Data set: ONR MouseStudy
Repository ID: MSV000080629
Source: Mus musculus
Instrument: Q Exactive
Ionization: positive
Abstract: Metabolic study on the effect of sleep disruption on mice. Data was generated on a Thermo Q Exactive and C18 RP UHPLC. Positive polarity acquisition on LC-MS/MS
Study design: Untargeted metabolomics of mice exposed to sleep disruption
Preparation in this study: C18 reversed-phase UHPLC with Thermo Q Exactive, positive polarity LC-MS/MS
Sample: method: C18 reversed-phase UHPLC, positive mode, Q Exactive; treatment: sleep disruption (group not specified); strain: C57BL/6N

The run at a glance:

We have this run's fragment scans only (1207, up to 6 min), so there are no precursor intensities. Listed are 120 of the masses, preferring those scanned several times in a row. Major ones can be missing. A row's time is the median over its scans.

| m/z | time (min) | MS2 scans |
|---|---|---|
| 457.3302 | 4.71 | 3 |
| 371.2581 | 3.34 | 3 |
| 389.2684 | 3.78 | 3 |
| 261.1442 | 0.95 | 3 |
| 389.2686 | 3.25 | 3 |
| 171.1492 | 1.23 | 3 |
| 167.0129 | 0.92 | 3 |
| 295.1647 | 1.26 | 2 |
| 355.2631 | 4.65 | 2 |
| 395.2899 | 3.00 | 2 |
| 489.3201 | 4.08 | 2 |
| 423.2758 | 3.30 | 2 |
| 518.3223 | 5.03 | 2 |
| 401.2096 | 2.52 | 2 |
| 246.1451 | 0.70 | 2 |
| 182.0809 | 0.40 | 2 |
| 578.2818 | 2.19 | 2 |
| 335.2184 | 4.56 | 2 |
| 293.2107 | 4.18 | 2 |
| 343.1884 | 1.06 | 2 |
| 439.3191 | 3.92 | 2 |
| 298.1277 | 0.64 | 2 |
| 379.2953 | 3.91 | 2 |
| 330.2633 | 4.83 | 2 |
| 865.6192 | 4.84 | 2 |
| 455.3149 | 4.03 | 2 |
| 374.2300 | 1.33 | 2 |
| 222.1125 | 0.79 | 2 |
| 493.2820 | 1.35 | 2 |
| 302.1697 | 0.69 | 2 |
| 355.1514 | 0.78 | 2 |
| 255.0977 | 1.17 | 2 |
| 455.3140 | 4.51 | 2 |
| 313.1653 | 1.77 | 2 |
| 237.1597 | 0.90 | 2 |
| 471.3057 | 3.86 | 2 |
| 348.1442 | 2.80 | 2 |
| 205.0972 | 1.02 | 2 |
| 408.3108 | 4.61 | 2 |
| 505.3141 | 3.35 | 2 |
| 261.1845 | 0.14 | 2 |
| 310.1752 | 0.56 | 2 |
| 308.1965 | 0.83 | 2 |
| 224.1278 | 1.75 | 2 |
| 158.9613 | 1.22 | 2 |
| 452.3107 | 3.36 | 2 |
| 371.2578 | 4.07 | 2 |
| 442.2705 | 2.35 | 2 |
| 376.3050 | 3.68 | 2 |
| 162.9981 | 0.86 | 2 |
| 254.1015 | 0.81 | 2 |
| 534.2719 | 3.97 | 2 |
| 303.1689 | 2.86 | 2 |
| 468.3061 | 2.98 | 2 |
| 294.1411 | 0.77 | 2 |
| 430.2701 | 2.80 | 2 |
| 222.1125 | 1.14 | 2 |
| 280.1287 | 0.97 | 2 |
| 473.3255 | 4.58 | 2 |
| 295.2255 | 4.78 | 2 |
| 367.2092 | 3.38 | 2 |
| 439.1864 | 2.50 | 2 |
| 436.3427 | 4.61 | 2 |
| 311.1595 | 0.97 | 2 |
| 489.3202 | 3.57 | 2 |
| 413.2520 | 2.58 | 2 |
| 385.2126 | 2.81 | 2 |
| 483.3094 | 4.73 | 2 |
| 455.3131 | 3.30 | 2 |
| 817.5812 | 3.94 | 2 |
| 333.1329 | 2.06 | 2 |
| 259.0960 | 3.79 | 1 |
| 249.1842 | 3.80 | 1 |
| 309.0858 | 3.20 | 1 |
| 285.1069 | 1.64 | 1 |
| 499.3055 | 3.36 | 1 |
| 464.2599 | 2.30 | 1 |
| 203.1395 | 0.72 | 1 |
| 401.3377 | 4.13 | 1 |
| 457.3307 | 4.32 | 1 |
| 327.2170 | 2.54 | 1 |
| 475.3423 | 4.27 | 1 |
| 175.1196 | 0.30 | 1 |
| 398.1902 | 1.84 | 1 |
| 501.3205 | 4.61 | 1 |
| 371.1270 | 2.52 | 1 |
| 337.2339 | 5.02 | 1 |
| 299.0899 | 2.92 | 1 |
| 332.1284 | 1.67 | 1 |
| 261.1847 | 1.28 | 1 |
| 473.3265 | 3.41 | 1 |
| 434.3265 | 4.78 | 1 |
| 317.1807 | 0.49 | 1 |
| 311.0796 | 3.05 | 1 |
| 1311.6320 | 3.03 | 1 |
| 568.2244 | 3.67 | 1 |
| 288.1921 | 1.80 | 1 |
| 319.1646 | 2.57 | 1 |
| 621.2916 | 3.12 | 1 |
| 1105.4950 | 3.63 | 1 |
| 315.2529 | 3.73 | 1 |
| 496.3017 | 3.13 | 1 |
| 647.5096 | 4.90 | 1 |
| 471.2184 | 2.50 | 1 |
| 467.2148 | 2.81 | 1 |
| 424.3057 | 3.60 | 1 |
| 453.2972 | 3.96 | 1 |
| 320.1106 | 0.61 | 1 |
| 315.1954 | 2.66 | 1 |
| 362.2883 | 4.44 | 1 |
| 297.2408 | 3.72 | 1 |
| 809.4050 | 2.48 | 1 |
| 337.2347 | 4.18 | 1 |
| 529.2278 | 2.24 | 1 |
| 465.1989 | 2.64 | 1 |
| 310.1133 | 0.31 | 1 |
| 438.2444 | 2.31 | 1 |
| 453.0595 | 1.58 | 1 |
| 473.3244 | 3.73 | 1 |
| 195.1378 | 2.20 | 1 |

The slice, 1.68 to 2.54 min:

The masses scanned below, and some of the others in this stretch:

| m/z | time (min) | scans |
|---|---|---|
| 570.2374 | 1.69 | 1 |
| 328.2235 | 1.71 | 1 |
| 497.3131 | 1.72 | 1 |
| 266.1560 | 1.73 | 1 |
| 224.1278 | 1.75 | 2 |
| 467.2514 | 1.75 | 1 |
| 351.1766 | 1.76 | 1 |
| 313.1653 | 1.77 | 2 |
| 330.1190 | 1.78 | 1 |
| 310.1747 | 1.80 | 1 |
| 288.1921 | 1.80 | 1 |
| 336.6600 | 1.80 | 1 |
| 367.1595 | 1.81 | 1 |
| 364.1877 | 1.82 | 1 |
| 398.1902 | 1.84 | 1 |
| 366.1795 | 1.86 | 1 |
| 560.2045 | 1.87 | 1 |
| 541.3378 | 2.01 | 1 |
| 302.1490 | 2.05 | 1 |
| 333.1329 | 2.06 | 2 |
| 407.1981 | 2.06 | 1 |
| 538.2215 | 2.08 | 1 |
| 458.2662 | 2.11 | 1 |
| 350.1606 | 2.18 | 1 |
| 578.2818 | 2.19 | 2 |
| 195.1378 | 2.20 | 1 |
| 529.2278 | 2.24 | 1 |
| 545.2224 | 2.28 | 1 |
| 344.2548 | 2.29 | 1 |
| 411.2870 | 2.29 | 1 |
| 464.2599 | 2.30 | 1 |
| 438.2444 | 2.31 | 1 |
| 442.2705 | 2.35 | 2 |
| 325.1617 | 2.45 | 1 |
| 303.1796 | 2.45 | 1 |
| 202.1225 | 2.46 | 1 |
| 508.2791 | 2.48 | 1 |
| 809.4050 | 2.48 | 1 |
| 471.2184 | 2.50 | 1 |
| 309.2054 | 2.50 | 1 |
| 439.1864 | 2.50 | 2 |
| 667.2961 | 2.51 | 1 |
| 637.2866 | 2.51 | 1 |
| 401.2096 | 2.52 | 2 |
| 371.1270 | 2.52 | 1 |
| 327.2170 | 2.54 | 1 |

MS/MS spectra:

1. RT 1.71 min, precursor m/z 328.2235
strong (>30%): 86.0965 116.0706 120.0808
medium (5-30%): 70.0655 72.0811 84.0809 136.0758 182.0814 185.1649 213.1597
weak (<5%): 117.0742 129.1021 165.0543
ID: Ion C16H30N3O4+, likely [M+H]+ of C16H29N3O4; structure open. Class: Carboxylic acids and derivatives.
Assigned peaks: 213.1597: C11H21N2O2+ | 185.1649: C10H21N2O+ | 182.0814: C9H12NO3+ | 136.0758: C8H10NO+ | 120.0808: C8H10N+ | 116.0706: C5H10NO2+ | 86.0965: C5H12N+ | 84.0809: C5H10N+ | 72.0811: C4H10N+ | 70.0655: C4H8N+
Chance of each structure for C16H29N3O4 [M+H]+: Val-Ile-Pro, CCC(C)C(NC(=O)C(N)C(C)C)C(=O)N1CCCC1C(=O)O (0.15) | Val-Leu-Pro, CC(C)CC(NC(=O)C(N)C(C)C)C(=O)N1CCCC1C(=O)O (0.14) | Leu-Val-Pro, CC(C)CC(N)C(=O)NC(C(=O)N1CCCC1C(=O)O)C(C)C (0.08) | Ile-Val-Pro, CCC(C)C(N)C(=O)NC(C(=O)N1CCCC1C(=O)O)C(C)C (0.05) | none of these (0.58)

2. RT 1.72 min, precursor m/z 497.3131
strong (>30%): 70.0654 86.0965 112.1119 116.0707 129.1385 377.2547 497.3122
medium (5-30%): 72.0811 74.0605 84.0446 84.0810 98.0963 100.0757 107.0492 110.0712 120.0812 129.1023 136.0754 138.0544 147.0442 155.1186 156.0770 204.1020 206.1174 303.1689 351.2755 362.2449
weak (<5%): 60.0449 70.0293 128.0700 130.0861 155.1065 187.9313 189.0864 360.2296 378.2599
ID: Ion C28H41N4O4+, likely [M+H]+ of C28H40N4O4; structure open. This scan alone may not settle the call.
Assigned peaks: 497.3122: C28H41N4O4+ precursor | 377.2547: C20H33N4O3+ | 362.2449: C20H32N3O3+ | 351.2755: C19H35N4O2+ | 303.1689: C17H23N2O3+ | 206.1174: C12H16NO2+ | 204.1020: C12H14NO2+ | 189.0864: C7H13N2O4+ | 156.0770: C6H10N3O2+ | 155.1186: C8H15N2O+ | 155.1065: C9H15O2+ | 147.0442: C9H7O2+ | 138.0544: C7H8NO2+ | 136.0754: C8H10NO+ | 130.0861: C6H12NO2+ | 129.1385: C7H17N2+ | 129.1023: C6H13N2O+ | 128.0700: C6H10NO2+ | 120.0812: C8H10N+ | 116.0707: C5H10NO2+ | 112.1119: C7H14N+ | 110.0712: C5H8N3+ | 107.0492: C7H7O+ | 100.0757: C5H10NO+ | 98.0963: C6H12N+ | 86.0965: C5H12N+ | 84.0810: C5H10N+ | 84.0446: C4H6NO+ | 74.0605: C3H8NO+ | 72.0811: C4H10N+ | 70.0654: C4H8N+ | 70.0293: C3H4NO+ | 60.0449: C2H6NO+
Chance of each structure for C28H40N4O4 [M+H]+: O=C1CC(c2ccc(O)cc2)NCCCNCCCCN(C(=O)CCc2ccc(O)cc2)CCCN1 (in silico) (0.16) | none of these (0.84)

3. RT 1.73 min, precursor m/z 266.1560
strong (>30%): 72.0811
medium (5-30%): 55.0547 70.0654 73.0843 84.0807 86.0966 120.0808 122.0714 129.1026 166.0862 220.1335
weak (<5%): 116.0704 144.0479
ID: Low-mass fragments fit 120.0808 C8H10N+, 86.0966 C5H12N+, 84.0807 C5H10N+, 72.0811 C4H10N+, 70.0654 C4H8N+, 55.0547 C4H7+. Often a marker: 120.0808 (phenylalanine immonium); isomers are possible. No confident formula. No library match.

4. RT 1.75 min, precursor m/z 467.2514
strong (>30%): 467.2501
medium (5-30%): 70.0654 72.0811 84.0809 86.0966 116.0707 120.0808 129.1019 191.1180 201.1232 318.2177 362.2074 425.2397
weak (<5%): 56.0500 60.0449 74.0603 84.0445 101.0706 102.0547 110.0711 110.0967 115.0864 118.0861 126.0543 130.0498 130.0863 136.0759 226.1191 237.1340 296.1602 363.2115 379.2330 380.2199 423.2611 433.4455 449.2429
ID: Ion formula probably C22H35N4O7+.
Assigned peaks: 467.2501: C22H35N4O7+ precursor | 425.2397: C20H33N4O6+ (C2H2O lost) | 423.2611: C21H35N4O5+ (CO2 lost) | 379.2330: C19H31N4O4+ (C3H4O3 lost) | 362.2074: C19H28N3O4+ | 318.2177: C18H28N3O2+ | 296.1602: C14H22N3O4+ | 226.1191: C10H16N3O3+ | 201.1232: C9H17N2O3+ | 191.1180: C11H15N2O+ | 136.0759: C8H10NO+ | 130.0863: C6H12NO2+ | 130.0498: C5H8NO3+ | 129.1019: C6H13N2O+ | 126.0543: C6H8NO2+ | 120.0808: C8H10N+ | 118.0861: C5H12NO2+ | 116.0707: C5H10NO2+ | 115.0864: C5H11N2O+ | 110.0967: C7H12N+ | 110.0711: C5H8N3+ | 102.0547: C4H8NO2+ | 101.0706: C4H9N2O+ | 86.0966: C5H12N+ | 84.0809: C5H10N+ | 84.0445: C4H6NO+ | 74.0603: C3H8NO+ | 72.0811: C4H10N+ | 70.0654: C4H8N+ | 60.0449: C2H6NO+ | 56.0500: C3H6N+

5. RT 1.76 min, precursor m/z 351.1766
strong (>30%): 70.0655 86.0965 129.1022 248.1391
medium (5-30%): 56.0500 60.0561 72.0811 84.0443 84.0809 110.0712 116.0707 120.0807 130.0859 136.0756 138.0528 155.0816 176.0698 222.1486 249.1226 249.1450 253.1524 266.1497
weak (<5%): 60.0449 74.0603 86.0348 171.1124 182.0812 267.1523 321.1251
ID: Low-mass fragments fit 120.0807 C8H10N+, 116.0707 C5H10NO2+, 86.0965 C5H12N+, 84.0809 C5H10N+, 84.0443 C4H6NO+, 72.0811 C4H10N+, 70.0655 C4H8N+, 56.0500 C3H6N+. Often a marker: 86.0965 (leucine or isoleucine immonium), 84.0809 (lysine or pipecolate immonium), 70.0655 (proline immonium); isomers are possible. No confident formula. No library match.

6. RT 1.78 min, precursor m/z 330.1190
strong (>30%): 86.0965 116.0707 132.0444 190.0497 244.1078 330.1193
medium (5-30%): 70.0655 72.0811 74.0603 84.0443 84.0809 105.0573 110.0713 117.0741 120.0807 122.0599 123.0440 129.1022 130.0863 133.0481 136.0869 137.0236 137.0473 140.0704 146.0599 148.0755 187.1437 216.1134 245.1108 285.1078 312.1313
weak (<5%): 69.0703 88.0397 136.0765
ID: Low-mass fragments fit 120.0807 C8H10N+, 116.0707 C5H10NO2+, 86.0965 C5H12N+, 84.0809 C5H10N+, 84.0443 C4H6NO+, 74.0603 C3H8NO+, 72.0811 C4H10N+, 70.0655 C4H8N+. Often a marker: 120.0807 (phenylalanine immonium), 86.0965 (leucine or isoleucine immonium), 84.0809 (lysine or pipecolate immonium); isomers are possible. No confident formula. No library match.

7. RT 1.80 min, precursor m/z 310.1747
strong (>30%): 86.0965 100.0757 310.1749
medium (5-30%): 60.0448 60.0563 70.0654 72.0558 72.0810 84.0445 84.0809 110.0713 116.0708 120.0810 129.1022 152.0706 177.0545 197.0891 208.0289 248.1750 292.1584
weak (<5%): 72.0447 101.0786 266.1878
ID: Ion formula probably C13H25N3NaO4+.
Assigned peaks: 310.1749: C13H25N3NaO4+ precursor | 197.0891: C7H14N2NaO3+ | 152.0706: C8H10NO2+ | 129.1022: C6H13N2O+ | 120.0810: C8H10N+ | 116.0708: C5H10NO2+ | 110.0713: C5H8N3+ | 100.0757: C5H10NO+ | 86.0965: C5H12N+ | 84.0809: C5H10N+ | 84.0445: C4H6NO+ | 72.0810: C4H10N+ | 70.0654: C4H8N+ | 60.0448: C2H6NO+

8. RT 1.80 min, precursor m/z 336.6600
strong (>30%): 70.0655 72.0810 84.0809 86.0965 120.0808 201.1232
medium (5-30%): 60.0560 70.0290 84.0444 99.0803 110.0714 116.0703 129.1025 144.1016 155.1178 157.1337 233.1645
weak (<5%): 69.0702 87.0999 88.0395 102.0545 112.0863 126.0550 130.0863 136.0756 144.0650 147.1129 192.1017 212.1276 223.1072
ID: Low-mass fragments fit 120.0808 C8H10N+, 116.0703 C5H10NO2+, 86.0965 C5H12N+, 84.0809 C5H10N+, 84.0444 C4H6NO+, 72.0810 C4H10N+, 70.0655 C4H8N+, 70.0290 C3H4NO+. Often a marker: 120.0808 (phenylalanine immonium), 86.0965 (leucine or isoleucine immonium), 84.0809 (lysine or pipecolate immonium); isomers are possible. No confident formula. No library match.

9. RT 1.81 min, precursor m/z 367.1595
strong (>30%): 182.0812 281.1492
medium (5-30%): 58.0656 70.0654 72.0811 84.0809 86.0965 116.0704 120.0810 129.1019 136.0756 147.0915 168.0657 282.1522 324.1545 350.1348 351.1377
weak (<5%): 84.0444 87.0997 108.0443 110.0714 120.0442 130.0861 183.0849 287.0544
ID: Ion formula probably C16H23N4O6+. This scan alone may not settle the call.
Assigned peaks: 350.1348: C16H20N3O6+ (NH3 lost) | 324.1545: C15H22N3O5+ (HNCO lost) | 281.1492: C14H21N2O4+ (C2H2N2O2 lost) | 182.0812: C9H12NO3+ | 168.0657: C8H10NO3+ | 147.0915: C9H11N2+ | 136.0756: C8H10NO+ | 130.0861: C6H12NO2+ | 129.1019: C6H13N2O+ | 120.0810: C8H10N+ | 116.0704: C5H10NO2+ | 110.0714: C5H8N3+ | 86.0965: C5H12N+ | 84.0809: C5H10N+ | 84.0444: C4H6NO+ | 72.0811: C4H10N+ | 70.0654: C4H8N+ | 58.0656: C3H8N+

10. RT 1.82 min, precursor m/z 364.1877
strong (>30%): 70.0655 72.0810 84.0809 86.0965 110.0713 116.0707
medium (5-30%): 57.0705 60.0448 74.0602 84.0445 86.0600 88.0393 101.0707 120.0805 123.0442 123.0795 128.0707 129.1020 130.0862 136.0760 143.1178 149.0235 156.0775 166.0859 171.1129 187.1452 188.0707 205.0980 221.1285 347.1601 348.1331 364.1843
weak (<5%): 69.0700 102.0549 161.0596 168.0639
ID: Ion formula probably C18H26N3O5+.
Assigned peaks: 364.1843: C18H26N3O5+ precursor | 347.1601: C18H23N2O5+ (NH3 lost) | 221.1285: C12H17N2O2+ | 205.0980: C11H13N2O2+ | 188.0707: C11H10NO2+ | 187.1452: C9H19N2O2+ | 171.1129: C8H15N2O2+ | 166.0859: C9H12NO2+ | 161.0596: C10H9O2+ | 156.0775: C6H10N3O2+ | 149.0235: C8H5O3+ | 143.1178: C7H15N2O+ | 136.0760: C8H10NO+ | 130.0862: C6H12NO2+ | 129.1020: C6H13N2O+ | 128.0707: C6H10NO2+ | 123.0442: C7H7O2+ | 120.0805: C8H10N+ | 116.0707: C5H10NO2+ | 110.0713: C5H8N3+ | 102.0549: C4H8NO2+ | 101.0707: C4H9N2O+ | 88.0393: C3H6NO2+ | 86.0965: C5H12N+ | 86.0600: C4H8NO+ | 84.0809: C5H10N+ | 84.0445: C4H6NO+ | 74.0602: C3H8NO+ | 72.0810: C4H10N+ | 70.0655: C4H8N+ | 69.0700: C5H9+ | 60.0448: C2H6NO+ | 57.0705: C4H9+

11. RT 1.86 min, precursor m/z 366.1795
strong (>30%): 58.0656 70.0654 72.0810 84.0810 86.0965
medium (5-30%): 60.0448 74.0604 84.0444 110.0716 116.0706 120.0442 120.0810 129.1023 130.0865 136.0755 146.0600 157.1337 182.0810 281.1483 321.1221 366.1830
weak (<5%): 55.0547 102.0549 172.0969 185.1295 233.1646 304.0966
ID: Low-mass fragments fit 120.0810 C8H10N+, 116.0706 C5H10NO2+, 86.0965 C5H12N+, 84.0810 C5H10N+, 84.0444 C4H6NO+, 74.0604 C3H8NO+, 72.0810 C4H10N+, 70.0654 C4H8N+, 60.0448 C2H6NO+, 58.0656 C3H8N+. Often a marker: 120.0810 (phenylalanine immonium), 86.0965 (leucine or isoleucine immonium), 84.0810 (lysine or pipecolate immonium); isomers are possible. Tentative formulas, best first: C21H24N3O3+ 0.11. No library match.

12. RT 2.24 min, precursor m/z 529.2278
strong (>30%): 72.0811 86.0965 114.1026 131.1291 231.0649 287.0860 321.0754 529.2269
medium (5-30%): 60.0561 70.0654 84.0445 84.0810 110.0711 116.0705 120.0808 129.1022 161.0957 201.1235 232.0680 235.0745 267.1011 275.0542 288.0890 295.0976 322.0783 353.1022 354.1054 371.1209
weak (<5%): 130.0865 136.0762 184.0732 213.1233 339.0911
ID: Ion C26H33N4O8+, likely [M+H]+ of C26H32N4O8; structure open. This scan alone may not settle the call.
Assigned peaks: 529.2269: C26H33N4O8+ precursor | 371.1209: C14H19N4O8+ | 353.1022: C20H17O6+ | 321.0754: C19H13O5+ | 295.0976: C18H15O4+ | 275.0542: C14H11O6+ | 267.1011: C17H15O3+ | 235.0745: C16H11O2+ | 201.1235: C9H17N2O3+ | 161.0957: C11H13O+ | 131.1291: C5H15N4+ | 129.1022: C6H13N2O+ | 120.0808: C8H10N+ | 116.0705: C5H10NO2+ | 114.1026: C5H12N3+ | 110.0711: C5H8N3+ | 86.0965: C5H12N+ | 84.0810: C5H10N+ | 84.0445: C4H6NO+ | 72.0811: C4H10N+ | 70.0654: C4H8N+
Chance of each structure for C26H32N4O8 [M+H]+: NC(Cc1ccccc1)C(=O)NC(CCC(=O)O)C(=O)NC(CO)C(=O)NC(Cc1ccccc1)C(=O)O (in silico) (0.17) | none of these (0.83)

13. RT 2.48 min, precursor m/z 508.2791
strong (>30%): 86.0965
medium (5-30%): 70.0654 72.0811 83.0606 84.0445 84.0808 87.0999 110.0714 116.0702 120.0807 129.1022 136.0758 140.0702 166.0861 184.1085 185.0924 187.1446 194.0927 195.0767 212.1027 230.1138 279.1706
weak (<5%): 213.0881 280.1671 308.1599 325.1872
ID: Ion formula probably C24H38N5O7+. This scan alone may not settle the call.
Assigned peaks: 325.1872: C15H25N4O4+ | 308.1599: C15H22N3O4+ | 279.1706: C15H23N2O3+ | 230.1138: C9H16N3O4+ | 212.1027: C9H14N3O3+ | 195.0767: C9H11N2O3+ | 194.0927: C9H12N3O2+ | 187.1446: C9H19N2O2+ | 185.0924: C8H13N2O3+ | 184.1085: C8H14N3O2+ | 166.0861: C9H12NO2+ | 140.0702: C7H10NO2+ | 136.0758: C8H10NO+ | 129.1022: C6H13N2O+ | 120.0807: C8H10N+ | 116.0702: C5H10NO2+ | 110.0714: C5H8N3+ | 86.0965: C5H12N+ | 84.0808: C5H10N+ | 84.0445: C4H6NO+ | 83.0606: C4H7N2+ | 72.0811: C4H10N+ | 70.0654: C4H8N+
Chance of each structure for C24H37N5O7 [M+H]+: CC(C)CC(NC(=O)C(NC(=O)C(N)CCC(N)=O)C(C)O)C(=O)NC(Cc1ccccc1)C(=O)O (in silico) (0.11) | none of these (0.89)

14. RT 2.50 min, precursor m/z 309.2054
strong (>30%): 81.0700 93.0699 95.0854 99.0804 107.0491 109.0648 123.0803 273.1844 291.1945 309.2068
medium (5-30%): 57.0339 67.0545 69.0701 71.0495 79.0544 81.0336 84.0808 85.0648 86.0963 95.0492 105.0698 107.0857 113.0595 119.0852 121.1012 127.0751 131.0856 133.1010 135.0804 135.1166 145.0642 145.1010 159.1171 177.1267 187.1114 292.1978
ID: Losses from the precursor: H2O to 291.1945, 2 H2O to 273.1844. Low-mass fragments fit 159.1171 C12H15+, 145.1010 C11H13+, 135.1166 C10H15+, 133.1010 C10H13+, 131.0856 C10H11+, 121.1012 C9H13+, 119.0852 C9H11+, 107.0857 C8H11+, 105.0698 C8H9+, 95.0854 C7H11+, 93.0699 C7H9+, 86.0963 C5H12N+, 84.0808 C5H10N+, 81.0700 C6H9+, 79.0544 C6H7+, 71.0495 C4H7O+, 69.0701 C5H9+, 67.0545 C5H7+, 57.0339 C3H5O+. Often a marker: 86.0963 (leucine or isoleucine immonium), 84.0808 (lysine or pipecolate immonium); isomers are possible. No confident formula. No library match.

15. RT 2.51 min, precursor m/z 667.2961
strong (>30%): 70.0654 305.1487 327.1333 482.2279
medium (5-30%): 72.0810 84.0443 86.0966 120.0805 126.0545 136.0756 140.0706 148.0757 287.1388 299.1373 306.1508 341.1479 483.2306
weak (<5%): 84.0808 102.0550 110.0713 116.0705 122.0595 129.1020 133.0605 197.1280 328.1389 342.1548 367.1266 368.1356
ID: Ion C34H43N4O10+, likely [M+H]+ of C34H42N4O10; structure open.
Assigned peaks: 482.2279: C26H32N3O6+ | 342.1548: C16H24NO7+ | 341.1479: C19H21N2O4+ | 327.1333: C18H19N2O4+ | 305.1487: C16H21N2O4+ | 299.1373: C17H19N2O3+ | 287.1388: C16H19N2O3+ | 148.0757: C9H10NO+ | 140.0706: C7H10NO2+ | 136.0756: C8H10NO+ | 126.0545: C6H8NO2+ | 120.0805: C8H10N+ | 116.0705: C5H10NO2+ | 86.0966: C5H12N+ | 84.0808: C5H10N+ | 84.0443: C4H6NO+ | 72.0810: C4H10N+ | 70.0654: C4H8N+
Chance of each structure for C34H42N4O10 [M+H]+: COC(=O)C1C(=O)c2c([nH]c(CC3NC(=O)C(C)=C3CCO)c2C)C1c1[nH]c(CC2NC(=O)C(C(O)CO)=C2C)c(C)c1CCC(=O)O (in silico) (0.07) | Cc1c(C=O)[nH]c(Cc2[nH]c3c(c2C)C(=O)C(C(=O)O)C3c2[nH]c(CC3NC(=O)C(C(O)CO)C3C)c(C)c2CCC(=O)O)c1CCO (in silico) (0.03) | none of these (0.90)

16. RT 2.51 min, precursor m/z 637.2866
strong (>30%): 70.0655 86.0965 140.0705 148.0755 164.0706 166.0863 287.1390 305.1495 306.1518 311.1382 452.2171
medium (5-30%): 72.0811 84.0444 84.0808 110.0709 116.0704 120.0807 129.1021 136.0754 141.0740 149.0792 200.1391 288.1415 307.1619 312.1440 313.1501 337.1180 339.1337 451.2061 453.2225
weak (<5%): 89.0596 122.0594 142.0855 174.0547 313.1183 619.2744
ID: Ion formula probably C33H41N4O9+.
Assigned peaks: 619.2744: C33H39N4O8+ (H2O lost) | 452.2171: C25H30N3O5+ | 451.2061: C22H31N2O8+ | 339.1337: C19H19N2O4+ | 337.1180: C19H17N2O4+ | 313.1183: C17H17N2O4+ | 311.1382: C18H19N2O3+ | 307.1619: C11H23N4O6+ | 305.1495: C16H21N2O4+ | 288.1415: C8H22N3O8+ | 287.1390: C16H19N2O3+ | 200.1391: C9H18N3O2+ | 174.0547: C10H8NO2+ | 166.0863: C9H12NO2+ | 164.0706: C9H10NO2+ | 148.0755: C9H10NO+ | 142.0855: C7H12NO2+ | 140.0705: C7H10NO2+ | 136.0754: C8H10NO+ | 129.1021: C6H13N2O+ | 122.0594: C7H8NO+ | 120.0807: C8H10N+ | 116.0704: C5H10NO2+ | 110.0709: C5H8N3+ | 86.0965: C5H12N+ | 84.0808: C5H10N+ | 84.0444: C4H6NO+ | 72.0811: C4H10N+ | 70.0655: C4H8N+

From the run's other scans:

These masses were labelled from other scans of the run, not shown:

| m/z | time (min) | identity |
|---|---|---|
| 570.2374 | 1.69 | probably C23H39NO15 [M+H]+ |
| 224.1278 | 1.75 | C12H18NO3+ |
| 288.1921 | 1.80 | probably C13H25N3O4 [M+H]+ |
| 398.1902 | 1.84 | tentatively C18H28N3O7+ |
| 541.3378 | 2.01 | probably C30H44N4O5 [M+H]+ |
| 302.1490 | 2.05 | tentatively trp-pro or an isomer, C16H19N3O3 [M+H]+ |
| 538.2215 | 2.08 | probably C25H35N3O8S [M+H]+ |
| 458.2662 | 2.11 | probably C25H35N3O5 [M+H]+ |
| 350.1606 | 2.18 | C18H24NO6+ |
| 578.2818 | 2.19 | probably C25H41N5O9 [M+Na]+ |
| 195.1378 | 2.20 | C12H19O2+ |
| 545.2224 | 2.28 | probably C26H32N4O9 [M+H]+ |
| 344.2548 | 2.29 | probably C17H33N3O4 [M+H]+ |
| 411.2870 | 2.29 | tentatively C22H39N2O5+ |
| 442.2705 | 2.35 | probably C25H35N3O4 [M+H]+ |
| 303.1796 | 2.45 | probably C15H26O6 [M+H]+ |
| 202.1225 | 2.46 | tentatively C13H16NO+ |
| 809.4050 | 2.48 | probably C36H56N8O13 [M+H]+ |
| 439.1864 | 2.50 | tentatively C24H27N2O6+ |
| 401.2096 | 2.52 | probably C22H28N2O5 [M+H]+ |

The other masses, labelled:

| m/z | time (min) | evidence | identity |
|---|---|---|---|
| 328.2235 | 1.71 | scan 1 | probably C16H29N3O4 [M+H]+ |
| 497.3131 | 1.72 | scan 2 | probably C28H40N4O4 [M+H]+ |
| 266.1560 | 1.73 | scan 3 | unlabelled |
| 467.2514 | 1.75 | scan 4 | tentatively C22H35N4O7+ |
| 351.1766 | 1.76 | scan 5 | unlabelled |
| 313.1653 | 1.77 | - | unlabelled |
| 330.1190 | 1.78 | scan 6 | unlabelled |
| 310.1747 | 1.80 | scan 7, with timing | probably [M+Na]+ of the molecule that gives 288.1921 (C13H25N3O4) |
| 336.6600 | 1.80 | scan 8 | unlabelled |
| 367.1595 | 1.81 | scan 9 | tentatively C16H23N4O6+ |
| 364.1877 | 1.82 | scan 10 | tentatively C18H26N3O5+ |
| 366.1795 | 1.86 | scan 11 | unlabelled |
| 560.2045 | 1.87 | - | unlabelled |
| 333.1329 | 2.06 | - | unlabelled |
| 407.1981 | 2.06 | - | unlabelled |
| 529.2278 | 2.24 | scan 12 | probably C26H32N4O8 [M+H]+ |
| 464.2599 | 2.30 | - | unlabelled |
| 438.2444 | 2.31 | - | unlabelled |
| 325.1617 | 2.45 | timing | probably [M+Na]+ of the molecule that gives 303.1796 (C15H26O6) |
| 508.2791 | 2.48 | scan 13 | tentatively C24H38N5O7+ |
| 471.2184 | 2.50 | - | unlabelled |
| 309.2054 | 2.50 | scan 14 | unlabelled |
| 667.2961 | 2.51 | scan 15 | probably C34H42N4O10 [M+H]+ |
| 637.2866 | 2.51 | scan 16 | tentatively C33H41N4O9+ |
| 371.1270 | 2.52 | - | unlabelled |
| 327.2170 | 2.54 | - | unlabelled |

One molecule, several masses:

- At 1.80 min, 2 masses probably come from one molecule, C13H25N3O4: 288.1921 [M+H]+ and 310.1747 [M+Na]+.
- At 2.45 min, 2 masses probably come from one molecule, C15H26O6: 303.1796 [M+H]+ and 325.1617 [M+Na]+.